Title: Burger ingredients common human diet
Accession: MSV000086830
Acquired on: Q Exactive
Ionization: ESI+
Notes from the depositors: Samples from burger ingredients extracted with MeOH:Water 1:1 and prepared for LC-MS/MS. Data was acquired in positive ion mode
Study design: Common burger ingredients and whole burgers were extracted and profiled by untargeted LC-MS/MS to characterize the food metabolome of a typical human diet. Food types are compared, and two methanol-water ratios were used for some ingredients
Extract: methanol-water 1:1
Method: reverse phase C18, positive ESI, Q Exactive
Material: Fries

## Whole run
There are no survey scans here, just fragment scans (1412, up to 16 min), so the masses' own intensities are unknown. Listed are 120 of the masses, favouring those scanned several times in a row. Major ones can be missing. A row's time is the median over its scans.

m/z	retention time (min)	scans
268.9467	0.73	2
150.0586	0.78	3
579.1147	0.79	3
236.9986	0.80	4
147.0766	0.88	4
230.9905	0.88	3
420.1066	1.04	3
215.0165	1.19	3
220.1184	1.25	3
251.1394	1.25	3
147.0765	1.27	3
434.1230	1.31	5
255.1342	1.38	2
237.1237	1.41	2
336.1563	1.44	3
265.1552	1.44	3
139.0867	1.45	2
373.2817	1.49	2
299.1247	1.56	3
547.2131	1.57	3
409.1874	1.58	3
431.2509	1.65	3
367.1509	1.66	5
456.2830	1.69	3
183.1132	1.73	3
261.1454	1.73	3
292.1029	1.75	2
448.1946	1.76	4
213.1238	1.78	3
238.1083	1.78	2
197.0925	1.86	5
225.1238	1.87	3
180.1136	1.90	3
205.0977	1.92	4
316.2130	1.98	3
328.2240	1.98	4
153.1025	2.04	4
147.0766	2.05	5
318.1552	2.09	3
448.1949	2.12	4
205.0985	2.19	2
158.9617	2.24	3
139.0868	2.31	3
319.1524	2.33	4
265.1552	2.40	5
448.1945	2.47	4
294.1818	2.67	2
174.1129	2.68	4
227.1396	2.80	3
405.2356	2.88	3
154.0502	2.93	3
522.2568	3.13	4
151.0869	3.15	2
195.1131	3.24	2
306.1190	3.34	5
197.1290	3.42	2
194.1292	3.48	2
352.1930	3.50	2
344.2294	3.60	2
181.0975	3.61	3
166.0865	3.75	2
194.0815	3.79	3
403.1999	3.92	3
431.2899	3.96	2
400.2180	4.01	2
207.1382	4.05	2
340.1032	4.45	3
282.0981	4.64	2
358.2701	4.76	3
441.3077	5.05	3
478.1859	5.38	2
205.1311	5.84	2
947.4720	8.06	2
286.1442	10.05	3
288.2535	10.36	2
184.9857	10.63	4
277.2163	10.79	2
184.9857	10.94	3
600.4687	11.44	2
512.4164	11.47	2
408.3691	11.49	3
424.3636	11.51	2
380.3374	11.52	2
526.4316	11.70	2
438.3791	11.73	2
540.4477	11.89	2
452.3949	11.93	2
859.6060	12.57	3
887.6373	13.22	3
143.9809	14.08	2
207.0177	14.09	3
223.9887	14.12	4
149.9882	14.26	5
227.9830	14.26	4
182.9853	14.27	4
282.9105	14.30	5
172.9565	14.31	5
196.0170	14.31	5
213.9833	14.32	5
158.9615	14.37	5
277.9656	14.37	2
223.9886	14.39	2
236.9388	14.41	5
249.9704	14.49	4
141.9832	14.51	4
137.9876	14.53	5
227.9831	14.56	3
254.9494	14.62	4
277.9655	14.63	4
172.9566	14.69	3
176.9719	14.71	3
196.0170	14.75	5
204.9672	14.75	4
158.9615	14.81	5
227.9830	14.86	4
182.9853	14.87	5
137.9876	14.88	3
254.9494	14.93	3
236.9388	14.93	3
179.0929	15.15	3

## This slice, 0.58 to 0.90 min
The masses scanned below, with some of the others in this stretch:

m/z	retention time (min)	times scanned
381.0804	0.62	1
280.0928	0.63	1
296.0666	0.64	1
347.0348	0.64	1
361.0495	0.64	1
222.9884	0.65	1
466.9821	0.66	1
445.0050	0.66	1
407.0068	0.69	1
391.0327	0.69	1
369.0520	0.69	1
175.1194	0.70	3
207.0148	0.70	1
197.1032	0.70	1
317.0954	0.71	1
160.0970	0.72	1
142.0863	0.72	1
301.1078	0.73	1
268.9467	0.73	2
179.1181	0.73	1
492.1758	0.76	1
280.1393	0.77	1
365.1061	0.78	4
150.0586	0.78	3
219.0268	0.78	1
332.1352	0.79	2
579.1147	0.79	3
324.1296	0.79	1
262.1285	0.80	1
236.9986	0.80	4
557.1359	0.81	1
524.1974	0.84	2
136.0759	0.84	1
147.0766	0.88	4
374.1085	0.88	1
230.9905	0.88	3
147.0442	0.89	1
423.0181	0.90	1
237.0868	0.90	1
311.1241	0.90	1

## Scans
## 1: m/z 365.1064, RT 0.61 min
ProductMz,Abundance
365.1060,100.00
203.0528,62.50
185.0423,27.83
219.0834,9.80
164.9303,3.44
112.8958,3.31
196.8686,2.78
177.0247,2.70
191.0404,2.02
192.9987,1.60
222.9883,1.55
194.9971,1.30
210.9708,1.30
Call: Ion C12H22NaO11+, likely [M+Na]+ of C12H22O11; structure open. Estimated probability 0.81.
Fragment ions:
  365.1060 precursor
  219.0834 C7H16NaO6+
  203.0528 C6H12NaO6+
  185.0423 C6H10NaO5+

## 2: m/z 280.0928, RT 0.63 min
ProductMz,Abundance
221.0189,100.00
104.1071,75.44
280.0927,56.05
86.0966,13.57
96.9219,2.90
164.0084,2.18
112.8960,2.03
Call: [M+Na]+ of C8H20NO6P: Glycero-3-phosphocholine, C[N+](C)(C)CCOP(=O)([O-])OCC(O)CO. Estimated probability 0.98. Class: Glycerophospholipids.
Structure candidates for C8H20NO6P [M+Na]+, most likely first:
  Glycero-3-phosphocholine, C[N+](C)(C)CCOP(=O)([O-])OCC(O)CO 0.98
  none of these 0.02
Fragment ions:
  280.0927 precursor
  221.0189 C5H11NaO6P+ (C3H9N lost)
  104.1071 C5H14NO+ choline
  86.0966 C5H12N+

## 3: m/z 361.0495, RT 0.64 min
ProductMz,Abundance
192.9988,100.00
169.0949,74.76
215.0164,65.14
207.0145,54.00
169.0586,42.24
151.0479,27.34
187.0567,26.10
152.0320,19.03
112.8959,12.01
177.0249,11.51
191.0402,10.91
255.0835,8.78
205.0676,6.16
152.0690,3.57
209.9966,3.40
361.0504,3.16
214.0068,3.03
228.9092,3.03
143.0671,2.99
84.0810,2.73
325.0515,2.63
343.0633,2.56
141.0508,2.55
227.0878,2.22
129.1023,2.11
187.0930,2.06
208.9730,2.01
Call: Ranked ion formulas (unconfirmed): C10H14N2NaO11+, score 0.17.

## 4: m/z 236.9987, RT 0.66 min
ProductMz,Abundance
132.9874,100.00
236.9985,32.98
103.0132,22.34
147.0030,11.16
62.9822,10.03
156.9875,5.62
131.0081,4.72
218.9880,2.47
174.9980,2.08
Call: Likely inorganic or metal-containing ion. A better scan would help confirm this. Estimated probability 0.78.

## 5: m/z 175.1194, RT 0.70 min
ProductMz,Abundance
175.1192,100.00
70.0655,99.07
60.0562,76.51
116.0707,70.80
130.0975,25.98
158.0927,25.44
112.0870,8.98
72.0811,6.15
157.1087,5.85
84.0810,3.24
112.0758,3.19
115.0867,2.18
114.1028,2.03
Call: C6H14N4O2, seen as [M+H]+. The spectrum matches Arginine, N=C(N)NCCCC(N)C(=O)O (MSI level 2). Belongs to Organic acids and derivatives / Carboxylic acids and derivatives.
Fragment ions:
  175.1192 precursor
  158.0927 C6H12N3O2+ (NH3 lost)
  157.1087 C6H13N4O+ (H2O lost)
  130.0975 C5H12N3O+ (CH3NO lost)
  116.0707 C5H10NO2+ (CH5N3 lost)
  115.0867 C5H11N2O+ (CH4N2O lost)
  114.1028 C5H12N3+ (CH3NO2 lost)
  112.0870 C5H10N3+ (CH5NO2 lost)
  72.0811 C4H10N+
  70.0655 C4H8N+

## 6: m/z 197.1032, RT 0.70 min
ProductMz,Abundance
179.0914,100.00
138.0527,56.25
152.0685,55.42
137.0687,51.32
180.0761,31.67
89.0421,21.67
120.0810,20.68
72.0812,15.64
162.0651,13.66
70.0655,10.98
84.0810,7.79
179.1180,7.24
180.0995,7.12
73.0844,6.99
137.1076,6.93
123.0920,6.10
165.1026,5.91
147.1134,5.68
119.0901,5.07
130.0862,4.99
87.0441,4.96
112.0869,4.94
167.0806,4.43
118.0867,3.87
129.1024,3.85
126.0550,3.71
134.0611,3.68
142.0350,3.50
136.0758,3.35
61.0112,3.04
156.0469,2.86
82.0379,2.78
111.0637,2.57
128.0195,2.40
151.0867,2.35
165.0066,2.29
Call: Neutral losses: NH3 to 180.0761, H2O + NH3 to 162.0651. Small ions: 123.0920 C7H11N2+, 120.0810 C8H10N+, 84.0810 C5H10N+, 72.0812 C4H10N+, 70.0655 C4H8N+. Often a marker: 120.0810 (phenylalanine immonium); isomers are possible.

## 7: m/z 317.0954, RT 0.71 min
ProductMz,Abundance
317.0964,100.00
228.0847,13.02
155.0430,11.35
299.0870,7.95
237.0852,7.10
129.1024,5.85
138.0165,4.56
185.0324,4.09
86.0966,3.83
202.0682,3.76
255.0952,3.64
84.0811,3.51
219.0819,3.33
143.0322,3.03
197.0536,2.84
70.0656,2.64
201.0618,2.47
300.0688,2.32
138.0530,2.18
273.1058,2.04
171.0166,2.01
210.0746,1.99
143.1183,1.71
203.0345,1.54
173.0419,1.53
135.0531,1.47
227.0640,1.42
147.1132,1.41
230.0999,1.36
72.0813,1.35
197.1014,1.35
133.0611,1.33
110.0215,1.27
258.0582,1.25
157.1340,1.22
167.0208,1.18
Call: Ion C10H18N2NaO8+, likely [M+Na]+ of C10H18N2O8; structure open. Estimated probability 0.94.
Structure candidates for C10H18N2O8 [M+Na]+, most likely first:
  NC(=O)CC(NC(C=O)C(O)C(O)C(O)CO)C(=O)O (in silico) 0.08
  NC(=O)CC(NC1OC(CO)C(O)C(O)C1O)C(=O)O 0.07
  NC(=O)CC(NCC1(O)OCC(O)C(O)C1O)C(=O)O 0.05
  NC(=O)CC(NC1C(O)OC(CO)C(O)C1O)C(=O)O (in silico) 0.04
  none of these 0.76
Fragment ions:
  317.0964 precursor
  300.0688 C10H15NNaO8+ (NH3 lost)
  273.1058 C9H18N2NaO6+ (CO2 lost)
  258.0582 C8H13NNaO7+ (C2H5NO lost)
  255.0952 C9H16N2NaO5+ (CH2O3 lost)
  237.0852 C9H14N2NaO4+ (CH4O4 lost)
  230.0999 C8H17NNaO5+ (C2HNO3 lost)
  228.0847 C8H15NNaO5+ (C2H3NO3 lost)
  227.0640 C7H12N2NaO5+ (C3H6O3 lost)
  210.0746 C8H13NNaO4+
  202.0682 C6H13NNaO5+
  201.0618 C5H13O8+
  197.1014 C7H17O6+
  197.0536 C6H10N2NaO4+
  173.0419 C5H10NaO5+
  155.0430 C4H8N2NaO3+
  147.1132 C6H15N2O2+
  143.1183 C7H15N2O+
  143.0322 C4H8NaO4+
  138.0530 C5H9NNaO2+
  138.0165 C4H5NNaO3+
  135.0531 C5H8N2NaO+
  133.0611 C4H9N2O3+
  129.1024 C6H13N2O+
  110.0215 C3H5NNaO2+
  86.0966 C5H12N+
  84.0811 C5H10N+
  72.0813 C4H10N+
  70.0656 C4H8N+

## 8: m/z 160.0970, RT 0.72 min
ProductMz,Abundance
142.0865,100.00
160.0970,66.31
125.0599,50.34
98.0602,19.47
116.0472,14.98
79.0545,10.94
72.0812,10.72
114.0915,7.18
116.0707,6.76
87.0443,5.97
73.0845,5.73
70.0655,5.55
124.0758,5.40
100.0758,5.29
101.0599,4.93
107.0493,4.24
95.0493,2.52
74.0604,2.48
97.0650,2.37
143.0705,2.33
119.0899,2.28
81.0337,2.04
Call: The ion is C7H14NO3+. Estimated probability 0.99.
Fragment ions:
  160.0970 precursor
  142.0865 C7H12NO2+ (H2O lost)
  125.0599 C7H9O2+ (H2O + NH3 lost)
  124.0758 C7H10NO+ (2 H2O lost)
  116.0707 C5H10NO2+ (C2H4O lost)
  114.0915 C6H12NO+ (CH2O2 lost)
  107.0493 C7H7O+ (2 H2O + NH3 lost)
  101.0599 C5H9O2+ (C2H5NO lost)
  100.0758 C5H10NO+ (C2H4O2 lost)
  98.0602 C5H8NO+ (C2H6O2 lost)
  87.0443 C4H7O2+ (C3H7NO lost)
  79.0545 C6H7+
  72.0812 C4H10N+ (C3H4O3 lost)
  70.0655 C4H8N+ (C3H6O3 lost)

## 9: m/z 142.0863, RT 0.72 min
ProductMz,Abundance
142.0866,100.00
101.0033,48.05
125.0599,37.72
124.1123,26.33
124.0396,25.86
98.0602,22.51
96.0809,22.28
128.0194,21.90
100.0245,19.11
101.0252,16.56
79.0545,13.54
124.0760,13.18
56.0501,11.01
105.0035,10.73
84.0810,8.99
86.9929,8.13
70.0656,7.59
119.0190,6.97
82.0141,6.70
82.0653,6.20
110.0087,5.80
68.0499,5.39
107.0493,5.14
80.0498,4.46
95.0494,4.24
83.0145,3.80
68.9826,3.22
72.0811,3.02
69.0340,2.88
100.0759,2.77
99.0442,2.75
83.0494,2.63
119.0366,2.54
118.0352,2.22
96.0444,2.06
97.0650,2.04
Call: The ion is C7H12NO2+.

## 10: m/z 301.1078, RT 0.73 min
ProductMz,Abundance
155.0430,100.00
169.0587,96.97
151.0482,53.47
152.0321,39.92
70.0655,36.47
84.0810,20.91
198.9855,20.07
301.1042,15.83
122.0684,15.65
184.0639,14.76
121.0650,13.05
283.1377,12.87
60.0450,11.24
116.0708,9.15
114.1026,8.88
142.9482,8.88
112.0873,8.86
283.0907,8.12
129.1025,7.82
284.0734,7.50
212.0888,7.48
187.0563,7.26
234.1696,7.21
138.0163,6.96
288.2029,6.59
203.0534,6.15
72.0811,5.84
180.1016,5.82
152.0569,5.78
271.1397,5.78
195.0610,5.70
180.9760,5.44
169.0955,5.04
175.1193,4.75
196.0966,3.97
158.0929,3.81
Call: Small ions: 129.1025 C6H13N2O+, 121.0650 C8H9O+, 116.0708 C5H10NO2+, 114.1026 C5H12N3+, 112.0873 C5H10N3+, 84.0810 C5H10N+, 72.0811 C4H10N+, 70.0655 C4H8N+, 60.0450 C2H6NO+. Often a marker: 84.0810 (lysine or pipecolate immonium), 70.0655 (proline immonium); isomers are possible.

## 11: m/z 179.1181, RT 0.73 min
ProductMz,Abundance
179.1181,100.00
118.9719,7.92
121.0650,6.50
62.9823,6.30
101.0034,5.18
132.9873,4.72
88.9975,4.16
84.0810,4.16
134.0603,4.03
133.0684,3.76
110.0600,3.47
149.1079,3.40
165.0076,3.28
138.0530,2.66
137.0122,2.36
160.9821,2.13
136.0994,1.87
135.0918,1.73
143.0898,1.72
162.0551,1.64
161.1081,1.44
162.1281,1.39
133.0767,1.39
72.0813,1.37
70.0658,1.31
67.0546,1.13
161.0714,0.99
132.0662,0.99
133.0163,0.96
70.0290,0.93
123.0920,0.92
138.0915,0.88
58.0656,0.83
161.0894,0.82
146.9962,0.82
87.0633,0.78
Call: Best ion formula, uncertain: C10H15N2O+.

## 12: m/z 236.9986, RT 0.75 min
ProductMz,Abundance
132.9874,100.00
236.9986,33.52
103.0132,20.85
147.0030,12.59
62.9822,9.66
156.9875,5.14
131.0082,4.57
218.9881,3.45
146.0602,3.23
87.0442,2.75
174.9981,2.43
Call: Likely inorganic or metal-containing ion. A better scan would help confirm this. Estimated probability 0.78.

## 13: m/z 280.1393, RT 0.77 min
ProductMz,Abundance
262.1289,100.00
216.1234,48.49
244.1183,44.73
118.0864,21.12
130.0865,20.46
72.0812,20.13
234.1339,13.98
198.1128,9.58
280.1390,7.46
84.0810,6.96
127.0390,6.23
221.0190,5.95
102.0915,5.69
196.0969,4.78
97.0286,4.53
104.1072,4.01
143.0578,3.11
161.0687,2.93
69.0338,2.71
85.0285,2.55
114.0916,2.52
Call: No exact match. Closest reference: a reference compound, CC(C)(C)C(N)C(=O)OCC(=O)C(O)C(O)C(O)CO ([M+H]+ 294.1547), shifted by -14.0157 (-CH2). That gives C11H21NO7 ([M+H]+). The scaffold is a hypothesis.
Fragment ions:
  280.1390 precursor
  262.1289 C11H20NO6+ (H2O lost)
  244.1183 C11H18NO5+ (2 H2O lost)
  234.1339 C10H20NO5+ (CH2O2 lost)
  216.1234 C10H18NO4+ (CH2O2 + H2O lost)
  198.1128 C10H16NO3+
  196.0969 C10H14NO3+
  130.0865 C6H12NO2+
  118.0864 C5H12NO2+
  114.0916 C6H12NO+
  102.0915 C5H12NO+
  97.0286 C5H5O2+
  85.0285 C4H5O2+
  84.0810 C5H10N+
  72.0812 C4H10N+

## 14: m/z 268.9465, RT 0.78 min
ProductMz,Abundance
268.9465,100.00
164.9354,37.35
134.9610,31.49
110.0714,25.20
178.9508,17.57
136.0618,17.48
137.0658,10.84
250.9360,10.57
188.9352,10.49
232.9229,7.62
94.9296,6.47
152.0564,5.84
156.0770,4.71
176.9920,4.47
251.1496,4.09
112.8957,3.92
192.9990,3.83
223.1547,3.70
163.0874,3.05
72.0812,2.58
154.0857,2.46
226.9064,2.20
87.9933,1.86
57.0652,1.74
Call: Likely inorganic or metal-containing ion. Estimated probability 0.80.

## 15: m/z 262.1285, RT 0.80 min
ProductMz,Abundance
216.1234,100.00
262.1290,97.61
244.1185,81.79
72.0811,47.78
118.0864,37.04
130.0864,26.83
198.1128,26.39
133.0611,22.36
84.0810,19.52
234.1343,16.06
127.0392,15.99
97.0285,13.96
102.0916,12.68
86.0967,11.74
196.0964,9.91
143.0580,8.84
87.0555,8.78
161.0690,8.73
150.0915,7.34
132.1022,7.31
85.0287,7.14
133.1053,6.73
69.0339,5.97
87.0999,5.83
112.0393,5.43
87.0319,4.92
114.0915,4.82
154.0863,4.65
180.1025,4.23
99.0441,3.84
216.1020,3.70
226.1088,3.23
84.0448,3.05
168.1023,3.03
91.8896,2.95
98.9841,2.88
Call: Appears at about the same time as scan 13, and the two masses fit one molecule, C11H21NO7, as [M+H]+ there and [M+H-H2O]+ here. So this ion is probably C11H20NO6+.
Fragment ions:
  262.1290 precursor
  244.1185 C11H18NO5+ (H2O lost)
  234.1343 C10H20NO5+ (CO lost)
  216.1234 C10H18NO4+ (CH2O2 lost)
  198.1128 C10H16NO3+ (CH2O2 + H2O lost)
  196.0964 C10H14NO3+
  180.1025 C10H14NO2+
  154.0863 C8H12NO2+
  150.0915 C9H12NO+
  132.1022 C6H14NO2+
  130.0864 C6H12NO2+
  127.0392 C6H7O3+
  118.0864 C5H12NO2+
  114.0915 C6H12NO+
  112.0393 C5H6NO2+
  102.0916 C5H12NO+
  97.0285 C5H5O2+
  86.0967 C5H12N+
  85.0287 C4H5O2+
  84.0810 C5H10N+
  72.0811 C4H10N+
  69.0339 C4H5O+

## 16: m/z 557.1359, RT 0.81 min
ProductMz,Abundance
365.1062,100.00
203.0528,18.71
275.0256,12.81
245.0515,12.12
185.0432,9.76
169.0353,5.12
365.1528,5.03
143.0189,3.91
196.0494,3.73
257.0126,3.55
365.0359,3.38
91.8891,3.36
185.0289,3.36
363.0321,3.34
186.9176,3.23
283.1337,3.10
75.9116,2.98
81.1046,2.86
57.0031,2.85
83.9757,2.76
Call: Best ion formula, uncertain: C18H30NaO18+. Estimated probability 0.72.
Fragment ions:
  365.1062 C12H22NaO11+
  245.0515 C6H13O10+
  203.0528 C6H12NaO6+
  185.0432 C6H10NaO5+
  169.0353 C4H9O7+

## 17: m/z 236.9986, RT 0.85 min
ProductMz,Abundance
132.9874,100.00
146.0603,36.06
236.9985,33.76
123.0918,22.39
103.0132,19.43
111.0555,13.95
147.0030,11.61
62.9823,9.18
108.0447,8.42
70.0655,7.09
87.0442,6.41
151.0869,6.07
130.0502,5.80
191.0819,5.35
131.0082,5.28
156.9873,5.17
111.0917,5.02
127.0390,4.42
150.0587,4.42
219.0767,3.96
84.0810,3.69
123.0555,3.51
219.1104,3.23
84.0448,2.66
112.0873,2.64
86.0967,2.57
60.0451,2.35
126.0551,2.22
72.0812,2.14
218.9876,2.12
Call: Likely inorganic or metal-containing ion. A better scan would help confirm this. Estimated probability 0.78.

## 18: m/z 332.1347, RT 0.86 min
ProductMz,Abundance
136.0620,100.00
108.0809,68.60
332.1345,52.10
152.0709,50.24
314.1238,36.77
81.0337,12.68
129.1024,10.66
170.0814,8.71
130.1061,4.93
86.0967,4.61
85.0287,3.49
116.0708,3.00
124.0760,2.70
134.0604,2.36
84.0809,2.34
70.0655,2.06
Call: The ion is C14H22NO8+. Estimated probability 0.96.
Fragment ions:
  332.1345 precursor
  314.1238 C14H20NO7+ (H2O lost)
  170.0814 C8H12NO3+
  152.0709 C8H10NO2+
  108.0809 C7H10N+
  86.0967 C5H12N+
  81.0337 C5H5O+

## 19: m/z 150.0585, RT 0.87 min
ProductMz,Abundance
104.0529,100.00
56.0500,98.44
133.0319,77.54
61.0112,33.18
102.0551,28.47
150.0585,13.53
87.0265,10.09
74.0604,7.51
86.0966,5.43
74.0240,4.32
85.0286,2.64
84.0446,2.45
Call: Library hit: Methionine; C5H11NO2S; [M+H]+; CSCCC(N)C(=O)O. Class: Organic acids and derivatives / Carboxylic acids and derivatives.
Fragment ions:
  150.0585 precursor
  133.0319 C5H9O2S+ (NH3 lost)
  104.0529 C4H10NS+ (CH2O2 lost)
  102.0551 C4H8NO2+ (CH4S lost)
  87.0265 C4H7S+ (CH5NO2 lost)
  85.0286 C4H5O2+
  84.0446 C4H6NO+
  74.0604 C3H8NO+ (C2H4OS lost)
  74.0240 C2H4NO2+ (C3H8S lost)
  61.0112 C2H5S+ (C3H7NO2 lost)
  56.0500 C3H6N+ (C2H6O2S lost)

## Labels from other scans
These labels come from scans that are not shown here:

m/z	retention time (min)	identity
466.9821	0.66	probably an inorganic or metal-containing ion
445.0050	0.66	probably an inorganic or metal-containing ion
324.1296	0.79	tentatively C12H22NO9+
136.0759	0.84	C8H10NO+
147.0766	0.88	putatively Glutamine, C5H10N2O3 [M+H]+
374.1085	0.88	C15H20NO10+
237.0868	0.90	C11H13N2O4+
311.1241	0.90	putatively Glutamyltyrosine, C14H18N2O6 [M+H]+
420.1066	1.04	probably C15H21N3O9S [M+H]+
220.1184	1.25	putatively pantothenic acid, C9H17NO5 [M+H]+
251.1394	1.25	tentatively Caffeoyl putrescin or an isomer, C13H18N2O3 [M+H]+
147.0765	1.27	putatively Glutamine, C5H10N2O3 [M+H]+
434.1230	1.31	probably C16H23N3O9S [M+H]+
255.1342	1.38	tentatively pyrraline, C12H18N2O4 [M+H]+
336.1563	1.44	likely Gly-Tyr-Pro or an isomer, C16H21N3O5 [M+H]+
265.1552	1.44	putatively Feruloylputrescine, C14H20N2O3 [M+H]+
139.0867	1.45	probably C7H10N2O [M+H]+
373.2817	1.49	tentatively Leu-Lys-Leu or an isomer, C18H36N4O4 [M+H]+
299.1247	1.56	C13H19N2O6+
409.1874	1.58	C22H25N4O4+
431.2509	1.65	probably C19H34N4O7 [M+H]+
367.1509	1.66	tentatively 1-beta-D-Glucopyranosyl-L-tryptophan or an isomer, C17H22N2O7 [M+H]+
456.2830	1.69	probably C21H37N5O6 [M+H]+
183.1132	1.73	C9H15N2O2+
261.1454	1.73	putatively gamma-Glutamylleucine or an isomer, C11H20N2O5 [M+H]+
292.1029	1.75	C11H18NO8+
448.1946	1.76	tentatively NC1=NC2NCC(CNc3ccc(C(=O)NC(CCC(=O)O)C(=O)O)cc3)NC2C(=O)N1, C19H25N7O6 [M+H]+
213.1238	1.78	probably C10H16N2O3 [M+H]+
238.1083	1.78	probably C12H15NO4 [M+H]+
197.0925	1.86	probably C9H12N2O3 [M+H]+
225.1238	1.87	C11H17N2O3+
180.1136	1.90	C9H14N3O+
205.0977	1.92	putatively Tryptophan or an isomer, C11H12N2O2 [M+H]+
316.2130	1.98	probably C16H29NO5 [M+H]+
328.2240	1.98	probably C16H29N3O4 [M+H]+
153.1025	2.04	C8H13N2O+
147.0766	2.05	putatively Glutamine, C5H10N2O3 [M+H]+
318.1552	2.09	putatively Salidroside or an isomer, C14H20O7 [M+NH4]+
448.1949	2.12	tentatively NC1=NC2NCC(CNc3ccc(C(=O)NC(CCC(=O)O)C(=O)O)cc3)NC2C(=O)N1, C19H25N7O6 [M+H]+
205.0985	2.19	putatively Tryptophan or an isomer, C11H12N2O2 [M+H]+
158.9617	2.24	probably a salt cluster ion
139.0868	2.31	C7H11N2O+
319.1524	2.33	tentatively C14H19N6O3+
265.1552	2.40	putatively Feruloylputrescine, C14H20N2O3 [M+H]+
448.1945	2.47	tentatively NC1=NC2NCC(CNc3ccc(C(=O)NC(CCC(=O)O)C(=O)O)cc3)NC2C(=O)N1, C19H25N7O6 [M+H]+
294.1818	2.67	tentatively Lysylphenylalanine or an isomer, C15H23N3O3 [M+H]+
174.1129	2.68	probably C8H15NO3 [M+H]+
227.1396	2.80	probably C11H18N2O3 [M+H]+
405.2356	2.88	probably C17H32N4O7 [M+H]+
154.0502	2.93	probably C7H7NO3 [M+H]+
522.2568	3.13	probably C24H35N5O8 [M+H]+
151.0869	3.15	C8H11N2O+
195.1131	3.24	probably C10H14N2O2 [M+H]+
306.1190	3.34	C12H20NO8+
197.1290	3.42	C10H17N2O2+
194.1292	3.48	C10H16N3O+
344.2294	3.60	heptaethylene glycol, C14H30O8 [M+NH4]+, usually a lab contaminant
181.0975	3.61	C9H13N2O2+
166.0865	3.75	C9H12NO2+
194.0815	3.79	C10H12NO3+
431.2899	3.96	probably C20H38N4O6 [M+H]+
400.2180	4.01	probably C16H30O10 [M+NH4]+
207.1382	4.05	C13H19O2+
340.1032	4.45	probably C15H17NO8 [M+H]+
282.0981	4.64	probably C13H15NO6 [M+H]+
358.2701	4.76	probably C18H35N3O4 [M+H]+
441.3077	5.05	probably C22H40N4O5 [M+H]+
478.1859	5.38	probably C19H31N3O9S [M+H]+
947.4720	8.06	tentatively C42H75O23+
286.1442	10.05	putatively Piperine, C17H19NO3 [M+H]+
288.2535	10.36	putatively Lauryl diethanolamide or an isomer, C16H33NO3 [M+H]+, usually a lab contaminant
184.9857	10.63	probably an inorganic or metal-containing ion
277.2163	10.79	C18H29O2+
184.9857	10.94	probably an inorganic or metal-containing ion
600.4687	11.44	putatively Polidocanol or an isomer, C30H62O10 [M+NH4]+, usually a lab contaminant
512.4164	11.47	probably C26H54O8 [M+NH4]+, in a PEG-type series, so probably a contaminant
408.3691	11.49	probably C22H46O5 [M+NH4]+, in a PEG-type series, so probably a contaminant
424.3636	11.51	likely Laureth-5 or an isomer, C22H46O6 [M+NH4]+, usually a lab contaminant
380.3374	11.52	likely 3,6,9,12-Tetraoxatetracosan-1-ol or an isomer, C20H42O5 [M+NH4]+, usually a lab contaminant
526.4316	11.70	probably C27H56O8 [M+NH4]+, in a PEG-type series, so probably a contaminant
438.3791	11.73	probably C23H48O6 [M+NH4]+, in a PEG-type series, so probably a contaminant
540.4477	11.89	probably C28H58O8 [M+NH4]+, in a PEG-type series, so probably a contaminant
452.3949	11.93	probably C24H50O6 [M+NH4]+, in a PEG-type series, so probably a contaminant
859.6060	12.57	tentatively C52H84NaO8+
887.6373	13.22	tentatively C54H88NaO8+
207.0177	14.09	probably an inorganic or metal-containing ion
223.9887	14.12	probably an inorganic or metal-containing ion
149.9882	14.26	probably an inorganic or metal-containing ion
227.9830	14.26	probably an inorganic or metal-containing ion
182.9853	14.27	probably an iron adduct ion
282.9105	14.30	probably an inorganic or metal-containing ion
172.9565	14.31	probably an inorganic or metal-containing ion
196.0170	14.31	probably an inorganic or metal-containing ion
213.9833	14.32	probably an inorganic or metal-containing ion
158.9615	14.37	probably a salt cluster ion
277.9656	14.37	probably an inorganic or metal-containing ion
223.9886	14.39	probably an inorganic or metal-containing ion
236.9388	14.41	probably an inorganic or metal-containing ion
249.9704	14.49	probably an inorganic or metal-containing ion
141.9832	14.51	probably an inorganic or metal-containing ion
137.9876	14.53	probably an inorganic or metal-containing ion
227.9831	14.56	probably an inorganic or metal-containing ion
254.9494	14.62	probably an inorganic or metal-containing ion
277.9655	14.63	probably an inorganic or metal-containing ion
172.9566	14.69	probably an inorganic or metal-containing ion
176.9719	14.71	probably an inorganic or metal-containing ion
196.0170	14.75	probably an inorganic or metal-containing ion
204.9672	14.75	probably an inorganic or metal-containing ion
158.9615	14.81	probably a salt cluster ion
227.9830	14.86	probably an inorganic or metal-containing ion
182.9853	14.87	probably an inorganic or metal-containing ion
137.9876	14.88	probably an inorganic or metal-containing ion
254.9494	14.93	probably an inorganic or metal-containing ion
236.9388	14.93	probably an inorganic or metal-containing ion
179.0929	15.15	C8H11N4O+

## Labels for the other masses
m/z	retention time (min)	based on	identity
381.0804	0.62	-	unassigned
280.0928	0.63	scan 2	Glycero-3-phosphocholine, C8H20NO6P [M+Na]+
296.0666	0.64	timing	probably [M+K]+ of the molecule that gives 280.0928 (Glycero-3-phosphocholine)
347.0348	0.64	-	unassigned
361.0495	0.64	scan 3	unassigned
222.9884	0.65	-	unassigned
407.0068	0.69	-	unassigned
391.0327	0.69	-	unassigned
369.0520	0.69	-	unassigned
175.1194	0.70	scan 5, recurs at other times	putatively Arginine, C6H14N4O2 [M+H]+ (perhaps background, or a peak's tail)
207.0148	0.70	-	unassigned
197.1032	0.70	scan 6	unassigned
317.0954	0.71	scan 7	probably C10H18N2O8 [M+Na]+
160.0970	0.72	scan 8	C7H14NO3+
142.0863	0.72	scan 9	probably C7H12NO2+
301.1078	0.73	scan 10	unassigned
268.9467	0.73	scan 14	probably an inorganic or metal-containing ion
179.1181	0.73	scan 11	tentatively C10H15N2O+
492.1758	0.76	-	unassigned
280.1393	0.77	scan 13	probably C11H21NO7 [M+H]+
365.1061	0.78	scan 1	probably C12H22O11 [M+Na]+
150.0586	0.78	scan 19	putatively Methionine, C5H11NO2S [M+H]+
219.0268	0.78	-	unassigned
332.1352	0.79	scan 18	C14H22NO8+
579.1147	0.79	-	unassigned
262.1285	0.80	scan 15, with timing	probably [M+H-H2O]+ of the molecule that gives 280.1393 (C11H21NO7)
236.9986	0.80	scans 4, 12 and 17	probably an inorganic or metal-containing ion
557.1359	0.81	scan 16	tentatively C18H30NaO18+
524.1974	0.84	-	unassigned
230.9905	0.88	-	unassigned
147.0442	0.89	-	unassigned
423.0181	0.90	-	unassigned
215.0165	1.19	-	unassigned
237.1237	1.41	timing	probably [M+H-H2O]+ of the molecule that gives 255.1342 (tentatively pyrraline)
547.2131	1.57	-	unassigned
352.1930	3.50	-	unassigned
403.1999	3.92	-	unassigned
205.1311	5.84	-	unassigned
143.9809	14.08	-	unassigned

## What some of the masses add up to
- At 0.63 min, 2 masses probably come from one molecule, Glycero-3-phosphocholine (C8H20NO6P): 280.0928 [M+Na]+ and 296.0666 [M+K]+.
- At 0.77 min, 2 masses probably come from one molecule, C11H21NO7: 280.1393 [M+H]+ and 262.1285 [M+H-H2O]+.
- At 1.38 min, 2 masses probably come from one molecule, tentatively pyrraline (C12H18N2O4): 255.1342 [M+H]+ and 237.1237 [M+H-H2O]+.